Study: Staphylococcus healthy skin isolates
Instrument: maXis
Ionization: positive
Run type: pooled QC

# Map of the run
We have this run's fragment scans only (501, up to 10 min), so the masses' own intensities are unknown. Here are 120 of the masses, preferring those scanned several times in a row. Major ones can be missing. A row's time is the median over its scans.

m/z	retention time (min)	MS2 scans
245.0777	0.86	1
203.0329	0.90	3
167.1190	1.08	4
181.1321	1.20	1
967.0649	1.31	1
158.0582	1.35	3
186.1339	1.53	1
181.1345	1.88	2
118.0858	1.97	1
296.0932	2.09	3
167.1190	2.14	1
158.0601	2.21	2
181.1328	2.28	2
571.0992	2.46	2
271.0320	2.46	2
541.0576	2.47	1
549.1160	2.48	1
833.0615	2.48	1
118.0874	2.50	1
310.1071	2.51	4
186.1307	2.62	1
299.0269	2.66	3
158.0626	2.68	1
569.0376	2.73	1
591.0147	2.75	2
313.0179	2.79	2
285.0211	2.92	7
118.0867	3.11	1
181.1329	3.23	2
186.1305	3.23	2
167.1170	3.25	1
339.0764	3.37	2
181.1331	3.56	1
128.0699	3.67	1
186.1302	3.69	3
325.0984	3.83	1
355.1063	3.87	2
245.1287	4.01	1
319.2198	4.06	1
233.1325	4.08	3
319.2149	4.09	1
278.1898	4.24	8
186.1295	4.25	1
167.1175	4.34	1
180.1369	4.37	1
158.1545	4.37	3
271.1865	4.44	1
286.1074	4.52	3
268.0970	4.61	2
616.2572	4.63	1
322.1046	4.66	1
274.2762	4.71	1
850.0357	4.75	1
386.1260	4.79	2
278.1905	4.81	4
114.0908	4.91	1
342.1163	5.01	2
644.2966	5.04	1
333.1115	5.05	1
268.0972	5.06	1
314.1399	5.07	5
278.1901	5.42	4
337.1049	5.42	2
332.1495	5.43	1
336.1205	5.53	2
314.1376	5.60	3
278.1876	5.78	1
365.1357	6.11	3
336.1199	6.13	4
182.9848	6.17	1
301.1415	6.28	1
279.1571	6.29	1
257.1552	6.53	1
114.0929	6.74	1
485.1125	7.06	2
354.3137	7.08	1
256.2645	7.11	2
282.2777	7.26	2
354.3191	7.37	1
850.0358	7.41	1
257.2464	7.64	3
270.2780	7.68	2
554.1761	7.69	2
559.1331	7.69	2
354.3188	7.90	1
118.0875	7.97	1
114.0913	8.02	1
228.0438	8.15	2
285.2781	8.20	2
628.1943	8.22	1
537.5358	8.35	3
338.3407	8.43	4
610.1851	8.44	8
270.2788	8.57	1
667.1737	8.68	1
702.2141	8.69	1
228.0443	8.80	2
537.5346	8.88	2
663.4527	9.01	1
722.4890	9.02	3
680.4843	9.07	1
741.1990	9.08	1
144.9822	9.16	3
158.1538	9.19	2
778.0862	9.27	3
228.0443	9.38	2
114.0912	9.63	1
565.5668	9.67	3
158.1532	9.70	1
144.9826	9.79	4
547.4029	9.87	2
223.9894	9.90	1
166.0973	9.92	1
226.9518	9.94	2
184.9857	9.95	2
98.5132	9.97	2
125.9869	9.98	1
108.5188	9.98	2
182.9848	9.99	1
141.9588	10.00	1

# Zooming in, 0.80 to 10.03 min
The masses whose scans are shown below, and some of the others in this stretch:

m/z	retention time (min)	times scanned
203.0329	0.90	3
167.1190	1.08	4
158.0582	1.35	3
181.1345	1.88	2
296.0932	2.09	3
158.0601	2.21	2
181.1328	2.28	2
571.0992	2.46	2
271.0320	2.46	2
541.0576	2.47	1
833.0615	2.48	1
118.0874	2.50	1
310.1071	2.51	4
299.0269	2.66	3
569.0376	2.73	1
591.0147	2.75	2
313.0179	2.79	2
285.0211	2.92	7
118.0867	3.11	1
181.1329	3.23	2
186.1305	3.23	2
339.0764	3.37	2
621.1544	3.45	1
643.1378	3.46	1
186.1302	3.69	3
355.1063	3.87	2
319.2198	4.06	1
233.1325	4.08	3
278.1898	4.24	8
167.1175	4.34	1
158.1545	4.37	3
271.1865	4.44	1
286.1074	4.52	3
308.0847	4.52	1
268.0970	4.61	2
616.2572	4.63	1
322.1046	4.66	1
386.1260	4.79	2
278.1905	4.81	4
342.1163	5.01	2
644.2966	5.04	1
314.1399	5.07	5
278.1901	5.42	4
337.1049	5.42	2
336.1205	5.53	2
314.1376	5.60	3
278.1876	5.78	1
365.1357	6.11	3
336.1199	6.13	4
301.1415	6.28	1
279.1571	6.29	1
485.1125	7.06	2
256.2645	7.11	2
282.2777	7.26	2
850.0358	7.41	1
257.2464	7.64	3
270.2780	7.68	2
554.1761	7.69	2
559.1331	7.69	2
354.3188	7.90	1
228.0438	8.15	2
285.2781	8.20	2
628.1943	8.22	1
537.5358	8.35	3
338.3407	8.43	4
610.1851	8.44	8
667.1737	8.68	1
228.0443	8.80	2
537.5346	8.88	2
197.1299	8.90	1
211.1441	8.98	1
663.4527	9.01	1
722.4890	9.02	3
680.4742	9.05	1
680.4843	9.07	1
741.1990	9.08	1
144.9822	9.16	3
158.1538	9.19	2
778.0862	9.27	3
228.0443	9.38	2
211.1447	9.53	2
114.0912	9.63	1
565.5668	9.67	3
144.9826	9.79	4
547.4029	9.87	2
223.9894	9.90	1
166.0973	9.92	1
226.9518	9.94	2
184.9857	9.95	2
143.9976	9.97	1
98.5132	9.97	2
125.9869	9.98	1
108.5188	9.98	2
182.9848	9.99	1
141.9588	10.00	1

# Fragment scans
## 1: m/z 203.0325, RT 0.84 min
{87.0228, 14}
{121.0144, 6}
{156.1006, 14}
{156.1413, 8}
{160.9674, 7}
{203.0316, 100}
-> Tentative composition C11H7O4+.

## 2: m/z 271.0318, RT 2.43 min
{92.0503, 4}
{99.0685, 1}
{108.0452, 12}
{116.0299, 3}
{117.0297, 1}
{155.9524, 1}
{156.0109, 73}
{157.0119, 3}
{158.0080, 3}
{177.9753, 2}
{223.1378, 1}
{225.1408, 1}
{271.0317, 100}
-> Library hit: sulfamethizole; C9H10N4O2S2; [M+H]+; Cc1nnc(NS(=O)(=O)c2ccc(N)cc2)s1. (Benzene and substituted derivatives).
Peak assignments: 271.0317: C9H11N4O2S2+ precursor | 158.0080: C6H8NS2+ | 156.0109: C6H6NO2S+ from *S(=O)(=O)c1ccc(N)cc1 | 108.0452: C6H6NO+ | 92.0503: C6H6N+ from *c1ccc(N)cc1

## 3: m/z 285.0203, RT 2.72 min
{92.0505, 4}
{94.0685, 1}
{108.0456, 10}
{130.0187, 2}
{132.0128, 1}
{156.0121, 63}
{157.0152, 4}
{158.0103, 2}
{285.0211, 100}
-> C10H9ClN4O2S, seen as [M+H]+; assigned to Sulfachloropyridazine, Nc1ccc(S(=O)(=O)Nc2ccc(Cl)nn2)cc1. Class: Benzene and substituted derivatives.
Peak assignments: 285.0211: C10H10ClN4O2S+ precursor | 156.0121: C6H6NO2S+ from *S(=O)(=O)c1ccc(N)cc1 | 108.0456: C6H6NO+ | 92.0505: C6H6N+ from *c1ccc(N)cc1
Chance of each structure for C10H9ClN4O2S [M+H]+: Sulfachloropyridazine, Nc1ccc(S(=O)(=O)Nc2ccc(Cl)nn2)cc1 0.91 | Sulfaclozine, Nc1ccc(S(=O)(=O)Nc2cncc(Cl)n2)cc1 0.04 | not listed 0.05

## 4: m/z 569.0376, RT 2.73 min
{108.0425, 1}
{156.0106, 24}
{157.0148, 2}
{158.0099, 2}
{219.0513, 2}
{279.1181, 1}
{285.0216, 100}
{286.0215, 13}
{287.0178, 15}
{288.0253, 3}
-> The ion is C20H19Cl2N8O4S2+. Class: Benzene and substituted derivatives.

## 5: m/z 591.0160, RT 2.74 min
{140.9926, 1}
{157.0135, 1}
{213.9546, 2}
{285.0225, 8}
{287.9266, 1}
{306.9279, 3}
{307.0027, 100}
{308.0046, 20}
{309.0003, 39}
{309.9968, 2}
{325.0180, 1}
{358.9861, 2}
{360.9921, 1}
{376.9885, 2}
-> The ion is C20H18Cl2N8NaO4S2+. Class: Benzene and substituted derivatives.

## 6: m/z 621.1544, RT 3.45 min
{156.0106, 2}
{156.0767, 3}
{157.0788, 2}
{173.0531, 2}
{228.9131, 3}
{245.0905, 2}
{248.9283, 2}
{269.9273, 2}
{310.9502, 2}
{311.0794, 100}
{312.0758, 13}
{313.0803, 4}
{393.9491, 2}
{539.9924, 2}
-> The ion is C24H29N8O8S2+. Class: Benzene and substituted derivatives.

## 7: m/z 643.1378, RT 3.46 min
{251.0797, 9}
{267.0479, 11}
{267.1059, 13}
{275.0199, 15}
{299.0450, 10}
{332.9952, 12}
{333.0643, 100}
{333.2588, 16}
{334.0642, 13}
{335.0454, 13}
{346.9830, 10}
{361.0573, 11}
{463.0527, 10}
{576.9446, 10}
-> The ion is C24H28N8NaO8S2+. This ion alone may not settle the call.

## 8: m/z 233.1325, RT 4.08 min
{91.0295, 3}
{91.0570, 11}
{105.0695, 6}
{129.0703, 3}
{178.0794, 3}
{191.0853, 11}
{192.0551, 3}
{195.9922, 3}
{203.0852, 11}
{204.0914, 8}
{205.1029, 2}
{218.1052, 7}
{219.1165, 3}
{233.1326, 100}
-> The ion is C18H17+. Class: Dibenzocycloheptenes.
Peak assignments: 233.1326: C18H17+ precursor | 219.1165: C17H15+ (CH2 lost) | 205.1029: C16H13+ (C2H4 lost) | 203.0852: C16H11+ (C2H6 lost) | 191.0853: C15H11+ (C3H6 lost) | 129.0703: C10H9+ | 105.0695: C8H9+

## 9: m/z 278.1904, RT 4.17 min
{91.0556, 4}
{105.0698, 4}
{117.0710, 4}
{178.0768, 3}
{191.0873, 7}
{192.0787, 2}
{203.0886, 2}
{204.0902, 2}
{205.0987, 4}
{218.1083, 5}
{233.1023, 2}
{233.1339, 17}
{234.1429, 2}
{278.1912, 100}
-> The ion is C20H24N+. Class: Dibenzocycloheptenes.
Peak assignments: 278.1912: C20H24N+ precursor | 233.1339: C18H17+ (C2H7N lost) | 205.0987: C16H13+ (C4H11N lost) | 192.0787: C14H10N+ (C6H14 lost) | 191.0873: C15H11+ (C5H13N lost) | 117.0710: C9H9+ | 105.0698: C8H9+ | 91.0556: C7H7+

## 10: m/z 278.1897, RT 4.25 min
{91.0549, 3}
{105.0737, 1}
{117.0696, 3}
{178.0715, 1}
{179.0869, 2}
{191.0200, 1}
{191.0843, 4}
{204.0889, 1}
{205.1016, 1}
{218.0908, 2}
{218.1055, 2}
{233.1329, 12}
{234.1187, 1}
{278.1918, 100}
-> The ion is C20H24N+.
Peak assignments: 278.1918: C20H24N+ precursor | 233.1329: C18H17+ (C2H7N lost) | 205.1016: C16H13+ (C4H11N lost) | 191.0843: C15H11+ (C5H13N lost) | 179.0869: C14H11+ (C6H13N lost) | 117.0696: C9H9+ | 91.0549: C7H7+

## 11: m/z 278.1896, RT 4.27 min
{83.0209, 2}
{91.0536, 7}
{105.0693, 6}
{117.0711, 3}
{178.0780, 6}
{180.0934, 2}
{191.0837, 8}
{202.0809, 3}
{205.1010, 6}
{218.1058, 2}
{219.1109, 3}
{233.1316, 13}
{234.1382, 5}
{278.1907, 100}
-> The ion is C20H24N+. Class: Dibenzocycloheptenes.
Peak assignments: 278.1907: C20H24N+ precursor | 233.1316: C18H17+ (C2H7N lost) | 205.1010: C16H13+ (C4H11N lost) | 191.0837: C15H11+ (C5H13N lost) | 117.0711: C9H9+ | 105.0693: C8H9+ | 91.0536: C7H7+

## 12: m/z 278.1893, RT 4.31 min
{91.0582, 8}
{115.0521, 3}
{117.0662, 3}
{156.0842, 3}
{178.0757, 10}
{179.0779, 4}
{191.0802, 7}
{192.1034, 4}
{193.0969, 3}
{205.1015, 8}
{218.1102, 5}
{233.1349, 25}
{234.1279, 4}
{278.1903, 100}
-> The ion is C20H24N+.
Peak assignments: 278.1903: C20H24N+ precursor | 234.1279: C17H16N+ (C3H8 lost) | 233.1349: C18H17+ (C2H7N lost) | 205.1015: C16H13+ (C4H11N lost)

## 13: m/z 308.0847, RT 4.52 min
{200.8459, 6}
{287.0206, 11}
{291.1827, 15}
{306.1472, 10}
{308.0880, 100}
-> Tentative composition C16H15NNaO4+. This ion alone may not settle the call.

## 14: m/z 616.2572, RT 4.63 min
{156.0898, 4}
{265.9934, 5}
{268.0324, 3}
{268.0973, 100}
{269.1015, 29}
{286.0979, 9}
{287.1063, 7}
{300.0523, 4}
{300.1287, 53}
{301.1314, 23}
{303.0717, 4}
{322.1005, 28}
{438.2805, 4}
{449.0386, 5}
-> Formula candidates: C28H42NO14+, score 0.38.

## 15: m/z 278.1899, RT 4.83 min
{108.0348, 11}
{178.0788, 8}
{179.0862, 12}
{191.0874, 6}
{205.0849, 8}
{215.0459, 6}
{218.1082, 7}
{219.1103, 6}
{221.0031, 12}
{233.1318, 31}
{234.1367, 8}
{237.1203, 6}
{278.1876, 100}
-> The ion is C20H24N+.
Peak assignments: 278.1876: C20H24N+ precursor | 233.1318: C18H17+ (C2H7N lost) | 191.0874: C15H11+ (C5H13N lost) | 179.0862: C14H11+ (C6H13N lost)

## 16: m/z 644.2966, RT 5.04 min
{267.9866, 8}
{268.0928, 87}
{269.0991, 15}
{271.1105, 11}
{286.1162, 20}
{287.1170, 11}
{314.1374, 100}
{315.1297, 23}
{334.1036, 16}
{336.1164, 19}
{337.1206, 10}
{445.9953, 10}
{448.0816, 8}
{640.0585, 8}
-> [2M+NH4]+ of C18H19NO4, probably Coumarin 314, CCOC(=O)c1cc2cc3c4c(c2oc1=O)CCCN4CCC3. This ion alone may not settle the call.
Peak assignments: 448.0816: C22H14N3O8+ | 287.1170: C19H15N2O+ | 286.1162: C15H16N3O3+ | 268.0928: C11H14N3O5+

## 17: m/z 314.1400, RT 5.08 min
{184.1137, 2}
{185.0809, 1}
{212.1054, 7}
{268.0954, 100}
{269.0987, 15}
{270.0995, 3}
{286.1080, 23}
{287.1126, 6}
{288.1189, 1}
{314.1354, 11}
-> Appears at about the same time as scan 16, and together they fit one molecule, C18H19NO4, as [2M+NH4]+ there and [M+H]+ here. Coumarin 314, CCOC(=O)c1cc2cc3c4c(c2oc1=O)CCCN4CCC3 or a close isomer (C18H19NO4, [M+H]+). Class: Coumarins and derivatives.
Peak assignments: 314.1354: C18H20NO4+ precursor | 286.1080: C16H16NO4+ (C2H4 lost) | 268.0954: C16H14NO3+ (C2H6O lost) | 212.1054: C14H14NO+
Chance of each structure for C18H19NO4 [M+H]+: Coumarin 314, CCOC(=O)c1cc2cc3c4c(c2oc1=O)CCCN4CCC3 0.48 | not listed 0.52

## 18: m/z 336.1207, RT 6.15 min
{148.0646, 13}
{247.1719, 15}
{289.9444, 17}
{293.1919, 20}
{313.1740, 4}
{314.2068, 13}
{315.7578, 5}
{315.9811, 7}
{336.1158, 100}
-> The ion is C18H19NNaO4+. This ion alone may not settle the call.

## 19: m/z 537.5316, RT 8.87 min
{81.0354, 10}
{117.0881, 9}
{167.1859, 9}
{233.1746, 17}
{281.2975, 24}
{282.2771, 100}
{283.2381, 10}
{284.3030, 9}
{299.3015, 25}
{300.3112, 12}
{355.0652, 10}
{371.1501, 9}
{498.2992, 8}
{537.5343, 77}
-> Tentative composition C34H69N2O2+.
Peak assignments: 537.5343: C34H69N2O2+ precursor | 283.2381: C16H31N2O2+ | 282.2771: C18H36NO+ | 281.2975: C18H37N2+
Chance of each structure for C34H68N2O2 [M+H]+: N-[2-(hexadecanoylamino)ethyl]hexadecanamide, CCCCCCCCCCCCCCCC(=O)NCCNC(=O)CCCCCCCCCCCCCCC 0.38 | not listed 0.62

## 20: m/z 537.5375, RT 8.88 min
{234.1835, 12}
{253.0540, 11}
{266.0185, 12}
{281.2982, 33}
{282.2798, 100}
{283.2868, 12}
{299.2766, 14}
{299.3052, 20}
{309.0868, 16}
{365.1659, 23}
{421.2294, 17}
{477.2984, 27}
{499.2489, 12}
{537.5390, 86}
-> Tentative composition C34H69N2O2+. This spectrum alone may not be enough to confirm it.

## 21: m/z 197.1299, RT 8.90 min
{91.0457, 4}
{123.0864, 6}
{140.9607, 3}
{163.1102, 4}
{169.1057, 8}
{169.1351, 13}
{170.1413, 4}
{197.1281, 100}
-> Tentative composition C10H17N2O2+. This scan alone may not settle the call.

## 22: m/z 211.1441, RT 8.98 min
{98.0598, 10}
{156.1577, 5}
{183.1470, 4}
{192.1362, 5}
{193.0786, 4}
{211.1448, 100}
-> Ion C11H19N2O2+, likely [M+H]+ of C11H18N2O2; structure open.
Peak assignments: 211.1448: C11H19N2O2+ precursor | 183.1470: C10H19N2O+ (CO lost) | 98.0598: C5H8NO+
Chance of each structure for C11H18N2O2 [M+H]+: Cyclo(proline-leucine), CC(C)CC1NC(=O)C2CCCN2C1=O 0.30 | not listed 0.70

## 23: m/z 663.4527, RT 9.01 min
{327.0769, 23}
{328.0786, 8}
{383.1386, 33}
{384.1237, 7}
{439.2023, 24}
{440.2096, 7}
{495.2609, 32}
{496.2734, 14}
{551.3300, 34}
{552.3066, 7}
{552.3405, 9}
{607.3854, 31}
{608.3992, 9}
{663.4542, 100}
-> C42H63O4P, [M+H]+: Tris(2,4-di-tert-butylphenyl)phosphate or an isomer (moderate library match). CC(C)(C)c1ccc(OP(=O)(Oc2ccc(C(C)(C)C)cc2C(C)(C)C)Oc2ccc(C(C)(C)C)cc2C(C)(C)C)c(C(C)(C)C)c1.
Peak assignments: 663.4542: C42H64O4P+ precursor | 551.3300: C34H48O4P+ | 439.2023: C26H32O4P+ | 383.1386: C22H24O4P+

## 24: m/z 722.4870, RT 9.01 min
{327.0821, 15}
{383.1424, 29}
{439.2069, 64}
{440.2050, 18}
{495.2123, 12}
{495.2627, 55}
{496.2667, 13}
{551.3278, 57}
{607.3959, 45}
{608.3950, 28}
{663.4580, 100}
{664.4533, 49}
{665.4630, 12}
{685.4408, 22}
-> Tentative composition C44H69NO5P+.
Peak assignments: 665.4630: C42H66O4P+ (C2H3NO lost) | 664.4533: C41H63NO4P+ (C3H6O lost) | 663.4580: C42H64O4P+ (C2H5NO lost) | 607.3959: C38H56O4P+ | 551.3278: C34H48O4P+ | 495.2627: C30H40O4P+ | 439.2069: C26H32O4P+

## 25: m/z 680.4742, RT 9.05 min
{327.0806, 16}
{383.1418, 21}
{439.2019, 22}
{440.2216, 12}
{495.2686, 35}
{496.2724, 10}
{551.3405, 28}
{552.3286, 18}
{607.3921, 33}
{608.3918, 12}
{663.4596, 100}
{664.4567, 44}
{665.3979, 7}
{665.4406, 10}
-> Elutes with scan 23, and the two masses fit one molecule, C42H63O4P, as [M+H]+ there and [M+NH4]+ here. [M+NH4]+ of C42H63O4P, probably Tris(2,4-di-tert-butylphenyl)phosphate, CC(C)(C)c1ccc(OP(=O)(Oc2ccc(C(C)(C)C)cc2C(C)(C)C)Oc2ccc(C(C)(C)C)cc2C(C)(C)C)c(C(C)(C)C)c1. This scan alone may not settle the call.
Peak assignments: 663.4596: C42H64O4P+ (NH3 lost) | 608.3918: C37H55NO4P+ (C5H12 lost) | 607.3921: C38H56O4P+ (C4H11N lost) | 552.3286: C33H47NO4P+ | 495.2686: C30H40O4P+ | 439.2019: C26H32O4P+ | 383.1418: C22H24O4P+
Chance of each structure for C42H63O4P [M+NH4]+: Tris(2,4-di-tert-butylphenyl)phosphate, CC(C)(C)c1ccc(OP(=O)(Oc2ccc(C(C)(C)C)cc2C(C)(C)C)Oc2ccc(C(C)(C)C)cc2C(C)(C)C)c(C(C)(C)C)c1 0.70 | not listed 0.30

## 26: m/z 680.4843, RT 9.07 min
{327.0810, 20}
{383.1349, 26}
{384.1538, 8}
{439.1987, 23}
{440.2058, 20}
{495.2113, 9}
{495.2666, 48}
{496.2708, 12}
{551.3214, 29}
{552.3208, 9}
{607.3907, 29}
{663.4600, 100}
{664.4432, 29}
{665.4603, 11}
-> Appears at about the same time as scan 23, and together they fit one molecule, C42H63O4P, as [M+H]+ there and [M+NH4]+ here. So this ion is probably C42H67NO4P+.
Peak assignments: 664.4432: C41H63NO4P+ (CH4 lost) | 663.4600: C42H64O4P+ (NH3 lost) | 607.3907: C38H56O4P+ (C4H11N lost) | 552.3208: C33H47NO4P+ | 551.3214: C34H48O4P+ | 495.2666: C30H40O4P+ | 439.1987: C26H32O4P+

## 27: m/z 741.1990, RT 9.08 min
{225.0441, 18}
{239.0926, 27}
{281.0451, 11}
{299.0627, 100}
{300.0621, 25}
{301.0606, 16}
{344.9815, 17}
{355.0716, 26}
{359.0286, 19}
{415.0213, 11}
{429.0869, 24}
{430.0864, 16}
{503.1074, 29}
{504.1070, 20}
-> Reads as siloxane background ion.

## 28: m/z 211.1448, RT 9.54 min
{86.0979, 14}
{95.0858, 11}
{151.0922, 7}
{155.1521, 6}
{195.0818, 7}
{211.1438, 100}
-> The ion is C11H19N2O2+. Class: Carboxylic acids and derivatives. This scan alone may not settle the call.
Peak assignments: 211.1438: C11H19N2O2+ precursor | 95.0858: C7H11+ | 86.0979: C5H12N+

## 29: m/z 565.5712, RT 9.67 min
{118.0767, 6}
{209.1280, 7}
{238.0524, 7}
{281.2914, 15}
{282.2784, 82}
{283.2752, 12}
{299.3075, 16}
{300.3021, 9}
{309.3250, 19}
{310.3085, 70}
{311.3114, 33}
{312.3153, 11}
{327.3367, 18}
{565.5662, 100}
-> Tentatively N-[2-(hexadecanoylamino)ethyl]octadecanamide, CCCCCCCCCCCCCCCCCC(=O)NCCNC(=O)CCCCCCCCCCCCCCC or a related isomer (C36H72N2O2, [M+H]+). This scan alone may not settle the call.
Peak assignments: 565.5662: C36H73N2O2+ precursor | 327.3367: C20H43N2O+ | 310.3085: C20H40NO+ | 309.3250: C20H41N2+ | 299.3075: C18H39N2O+ | 283.2752: C17H35N2O+ | 282.2784: C18H36NO+ | 281.2914: C18H37N2+

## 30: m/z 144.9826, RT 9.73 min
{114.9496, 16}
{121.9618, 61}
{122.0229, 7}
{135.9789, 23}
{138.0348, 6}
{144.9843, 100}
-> Tentative composition C5H2N2NaS+.

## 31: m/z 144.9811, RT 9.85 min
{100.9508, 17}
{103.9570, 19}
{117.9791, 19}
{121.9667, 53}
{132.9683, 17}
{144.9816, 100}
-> Tentative composition C5H2N2NaS+. This scan alone may not settle the call. Much of the strong signal is not assigned to this ion.

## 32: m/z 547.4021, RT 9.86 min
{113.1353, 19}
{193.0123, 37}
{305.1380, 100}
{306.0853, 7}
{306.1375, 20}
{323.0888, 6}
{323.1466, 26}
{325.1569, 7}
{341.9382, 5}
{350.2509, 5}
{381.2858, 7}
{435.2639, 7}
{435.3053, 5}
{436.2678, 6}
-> Tentatively Tris(2-ethylhexyl)trimellitate, CCCCC(CC)COC(=O)c1ccc(C(=O)OCC(CC)CCCC)c(C(=O)OCC(CC)CCCC)c1 or a related isomer (C33H54O6, [M+H]+). This scan alone may not settle the call.
Peak assignments: 435.3053: C26H43O5+ | 323.1466: C17H23O6+ | 305.1380: C17H21O5+ | 193.0123: C9H5O5+
Chance of each structure for C33H54O6 [M+H]+: Tris(2-ethylhexyl)trimellitate, CCCCC(CC)COC(=O)c1ccc(C(=O)OCC(CC)CCCC)c(C(=O)OCC(CC)CCCC)c1 0.19 | trioctyl benzene-1,2,4-tricarboxylate, CCCCCCCCOC(=O)c1ccc(C(=O)OCCCCCCCC)c(C(=O)OCCCCCCCC)c1 0.13 | CCCCCC(C)COC(=O)c1ccc(C(=O)OCCC(C)CCCC)c(C(=O)OCCCCC(C)CC)c1 0.04 | tris(2-methylheptyl) benzene-1,2,4-tricarboxylate, CCCCCC(C)COC(=O)c1ccc(C(=O)OCC(C)CCCCC)c(C(=O)OCC(C)CCCCC)c1 0.04 | not listed 0.60

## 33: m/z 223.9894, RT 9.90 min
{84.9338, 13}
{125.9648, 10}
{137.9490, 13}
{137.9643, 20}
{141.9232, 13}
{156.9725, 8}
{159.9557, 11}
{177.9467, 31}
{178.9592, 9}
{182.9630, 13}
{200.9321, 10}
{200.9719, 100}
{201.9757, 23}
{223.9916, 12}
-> Reads as inorganic or metal-containing ion. This scan alone may not settle the call.

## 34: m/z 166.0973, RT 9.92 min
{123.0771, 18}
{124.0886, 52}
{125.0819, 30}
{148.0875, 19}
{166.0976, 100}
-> Ion C8H12N3O+, likely [M+H]+ of C8H11N3O; structure open.
Peak assignments: 166.0976: C8H12N3O+ precursor | 148.0875: C8H10N3+ (H2O lost)
Chance of each structure for C8H11N3O [M+H]+: N-(4,6-dimethylpyrimidin-2-yl)acetamide, CC(=O)Nc1nc(C)cc(C)n1 0.35 | N-(2,4-diaminophenyl)acetamide, CC(=O)Nc1ccc(N)cc1N 0.05 | not listed 0.60

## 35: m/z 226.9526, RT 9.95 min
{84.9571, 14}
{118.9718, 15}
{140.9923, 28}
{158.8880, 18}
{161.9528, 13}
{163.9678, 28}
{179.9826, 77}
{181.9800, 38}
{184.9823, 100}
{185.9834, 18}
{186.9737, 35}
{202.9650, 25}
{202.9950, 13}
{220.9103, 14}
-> Reads as salt cluster ion. This scan alone may not settle the call.

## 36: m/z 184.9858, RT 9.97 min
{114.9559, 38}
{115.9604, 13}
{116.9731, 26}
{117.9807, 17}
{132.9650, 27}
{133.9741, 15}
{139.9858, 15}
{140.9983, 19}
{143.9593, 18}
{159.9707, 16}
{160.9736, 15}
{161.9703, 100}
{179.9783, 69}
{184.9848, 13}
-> Reads as inorganic or metal-containing ion.

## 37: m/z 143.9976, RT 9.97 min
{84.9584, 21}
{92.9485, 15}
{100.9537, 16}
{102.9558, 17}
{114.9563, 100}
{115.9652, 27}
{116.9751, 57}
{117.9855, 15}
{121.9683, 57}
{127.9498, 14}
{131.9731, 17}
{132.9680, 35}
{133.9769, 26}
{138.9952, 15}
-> Reads as inorganic or metal-containing ion. This scan alone may not settle the call.

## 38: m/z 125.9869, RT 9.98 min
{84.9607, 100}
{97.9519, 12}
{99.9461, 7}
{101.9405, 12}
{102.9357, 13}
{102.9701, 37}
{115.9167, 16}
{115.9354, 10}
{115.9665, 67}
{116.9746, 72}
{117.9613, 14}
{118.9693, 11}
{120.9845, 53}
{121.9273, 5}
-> Reads as inorganic or metal-containing ion.

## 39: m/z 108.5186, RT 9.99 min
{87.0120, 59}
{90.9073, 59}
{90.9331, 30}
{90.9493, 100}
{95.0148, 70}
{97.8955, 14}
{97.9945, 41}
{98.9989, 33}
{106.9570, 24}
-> Reads as inorganic or metal-containing ion. This scan alone may not settle the call.

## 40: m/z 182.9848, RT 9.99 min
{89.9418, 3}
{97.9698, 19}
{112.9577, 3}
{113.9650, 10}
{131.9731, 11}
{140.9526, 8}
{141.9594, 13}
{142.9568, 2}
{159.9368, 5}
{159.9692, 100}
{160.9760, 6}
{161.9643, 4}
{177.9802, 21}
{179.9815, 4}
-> Reads as inorganic or metal-containing ion.

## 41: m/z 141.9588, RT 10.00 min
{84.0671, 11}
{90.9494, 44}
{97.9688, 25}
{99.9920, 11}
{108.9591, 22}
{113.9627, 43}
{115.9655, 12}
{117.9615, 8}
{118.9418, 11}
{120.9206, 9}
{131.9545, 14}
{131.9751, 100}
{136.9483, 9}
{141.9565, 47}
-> Reads as inorganic or metal-containing ion. This scan alone may not settle the call.

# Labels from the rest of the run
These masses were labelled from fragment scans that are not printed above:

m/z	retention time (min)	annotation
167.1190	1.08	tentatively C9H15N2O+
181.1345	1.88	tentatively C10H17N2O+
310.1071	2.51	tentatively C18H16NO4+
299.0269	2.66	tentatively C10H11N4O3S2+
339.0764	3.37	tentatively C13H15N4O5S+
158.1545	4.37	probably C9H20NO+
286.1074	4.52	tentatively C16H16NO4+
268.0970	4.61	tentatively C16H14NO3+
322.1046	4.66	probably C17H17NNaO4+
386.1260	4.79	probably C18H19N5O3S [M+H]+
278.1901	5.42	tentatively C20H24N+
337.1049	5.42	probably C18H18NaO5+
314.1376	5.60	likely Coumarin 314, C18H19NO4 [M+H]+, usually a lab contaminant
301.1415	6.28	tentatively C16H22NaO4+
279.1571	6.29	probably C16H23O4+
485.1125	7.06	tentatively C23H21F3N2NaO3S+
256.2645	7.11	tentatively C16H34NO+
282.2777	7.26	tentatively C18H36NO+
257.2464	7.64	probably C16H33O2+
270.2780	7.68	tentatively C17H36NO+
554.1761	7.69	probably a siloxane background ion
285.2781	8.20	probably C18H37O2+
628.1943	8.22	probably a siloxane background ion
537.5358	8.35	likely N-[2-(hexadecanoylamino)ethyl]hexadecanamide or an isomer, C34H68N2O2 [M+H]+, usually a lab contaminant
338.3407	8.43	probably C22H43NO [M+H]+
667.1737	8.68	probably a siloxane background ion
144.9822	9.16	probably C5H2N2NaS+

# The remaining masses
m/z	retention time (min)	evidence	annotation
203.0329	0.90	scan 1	tentatively C11H7O4+
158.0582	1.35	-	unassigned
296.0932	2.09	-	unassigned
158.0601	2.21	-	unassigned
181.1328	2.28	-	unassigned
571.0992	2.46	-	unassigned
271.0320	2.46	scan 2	putatively sulfamethizole, C9H10N4O2S2 [M+H]+, often an added standard
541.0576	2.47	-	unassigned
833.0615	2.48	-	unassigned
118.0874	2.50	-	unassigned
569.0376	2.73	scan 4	C20H19Cl2N8O4S2+
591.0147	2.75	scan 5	C20H18Cl2N8NaO4S2+
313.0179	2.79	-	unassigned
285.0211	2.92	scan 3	Sulfachloropyridazine, C10H9ClN4O2S [M+H]+, often an added standard
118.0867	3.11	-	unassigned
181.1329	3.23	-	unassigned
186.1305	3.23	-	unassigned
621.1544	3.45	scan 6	C24H29N8O8S2+
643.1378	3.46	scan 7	probably C24H28N8NaO8S2+
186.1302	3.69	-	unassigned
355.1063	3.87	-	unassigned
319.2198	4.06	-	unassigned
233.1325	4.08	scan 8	C18H17+
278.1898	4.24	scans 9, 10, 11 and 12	C20H24N+
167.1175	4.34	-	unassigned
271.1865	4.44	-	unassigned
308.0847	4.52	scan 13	tentatively C16H15NNaO4+
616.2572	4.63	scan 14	unassigned
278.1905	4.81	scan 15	C20H24N+
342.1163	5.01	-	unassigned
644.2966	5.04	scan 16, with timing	probably [2M+NH4]+ of the molecule that gives 314.1399 (Coumarin 314 or an isomer), usually a lab contaminant
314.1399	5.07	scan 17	Coumarin 314 or an isomer, C18H19NO4 [M+H]+, usually a lab contaminant
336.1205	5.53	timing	probably [M+Na]+ of the molecule that gives 314.1376 (likely Coumarin 314), usually a lab contaminant
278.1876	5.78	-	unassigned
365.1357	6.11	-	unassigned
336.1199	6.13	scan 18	probably C18H19NNaO4+
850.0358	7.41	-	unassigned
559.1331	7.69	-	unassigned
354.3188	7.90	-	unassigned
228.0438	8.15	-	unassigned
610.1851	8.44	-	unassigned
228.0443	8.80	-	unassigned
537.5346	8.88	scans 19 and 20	tentatively C34H69N2O2+
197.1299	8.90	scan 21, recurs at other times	tentatively C10H17N2O2+ (perhaps background, or a peak's tail)
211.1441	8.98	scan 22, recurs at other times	probably C11H18N2O2 [M+H]+ (perhaps background, or a peak's tail)
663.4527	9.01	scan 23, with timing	probably [M+H]+ of the molecule that gives 680.4742 (likely Tris(2,4-di-tert-butylphenyl)phosphate), usually a lab contaminant
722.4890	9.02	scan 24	tentatively C44H69NO5P+
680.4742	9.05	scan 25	likely Tris(2,4-di-tert-butylphenyl)phosphate, C42H63O4P [M+NH4]+, usually a lab contaminant
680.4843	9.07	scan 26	tentatively C42H67NO4P+
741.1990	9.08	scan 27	probably a siloxane background ion
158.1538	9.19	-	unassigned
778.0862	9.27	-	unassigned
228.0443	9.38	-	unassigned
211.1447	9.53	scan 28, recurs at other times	probably C11H19N2O2+ (perhaps background, or a peak's tail)
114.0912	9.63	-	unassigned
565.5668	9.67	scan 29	tentatively N-[2-(hexadecanoylamino)ethyl]octadecanamide or an isomer, C36H72N2O2 [M+H]+, usually a lab contaminant
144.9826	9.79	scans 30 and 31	tentatively C5H2N2NaS+
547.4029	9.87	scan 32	tentatively Tris(2-ethylhexyl)trimellitate or an isomer, C33H54O6 [M+H]+, usually a lab contaminant
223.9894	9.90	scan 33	probably an inorganic or metal-containing ion
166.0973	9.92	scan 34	probably C8H11N3O [M+H]+
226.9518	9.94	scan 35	probably a salt cluster ion
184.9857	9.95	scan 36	probably an inorganic or metal-containing ion
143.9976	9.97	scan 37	probably an inorganic or metal-containing ion
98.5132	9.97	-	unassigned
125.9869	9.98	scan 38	probably an inorganic or metal-containing ion
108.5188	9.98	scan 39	probably an inorganic or metal-containing ion
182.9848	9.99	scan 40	probably an inorganic or metal-containing ion
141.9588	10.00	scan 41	probably an inorganic or metal-containing ion

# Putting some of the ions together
- At 5.07 min, 2 masses probably come from one molecule, Coumarin 314 or an isomer (C18H19NO4), usually a lab contaminant: 314.1399 [M+H]+ and 644.2966 [2M+NH4]+.
- At 5.60 min, 2 masses probably come from one molecule, likely Coumarin 314 (C18H19NO4), usually a lab contaminant: 314.1376 [M+H]+ and 336.1205 [M+Na]+.
- At 9.05 min, 2 masses probably come from one molecule, likely Tris(2,4-di-tert-butylphenyl)phosphate (C42H63O4P), usually a lab contaminant: 680.4742 [M+NH4]+ and 663.4527 [M+H]+.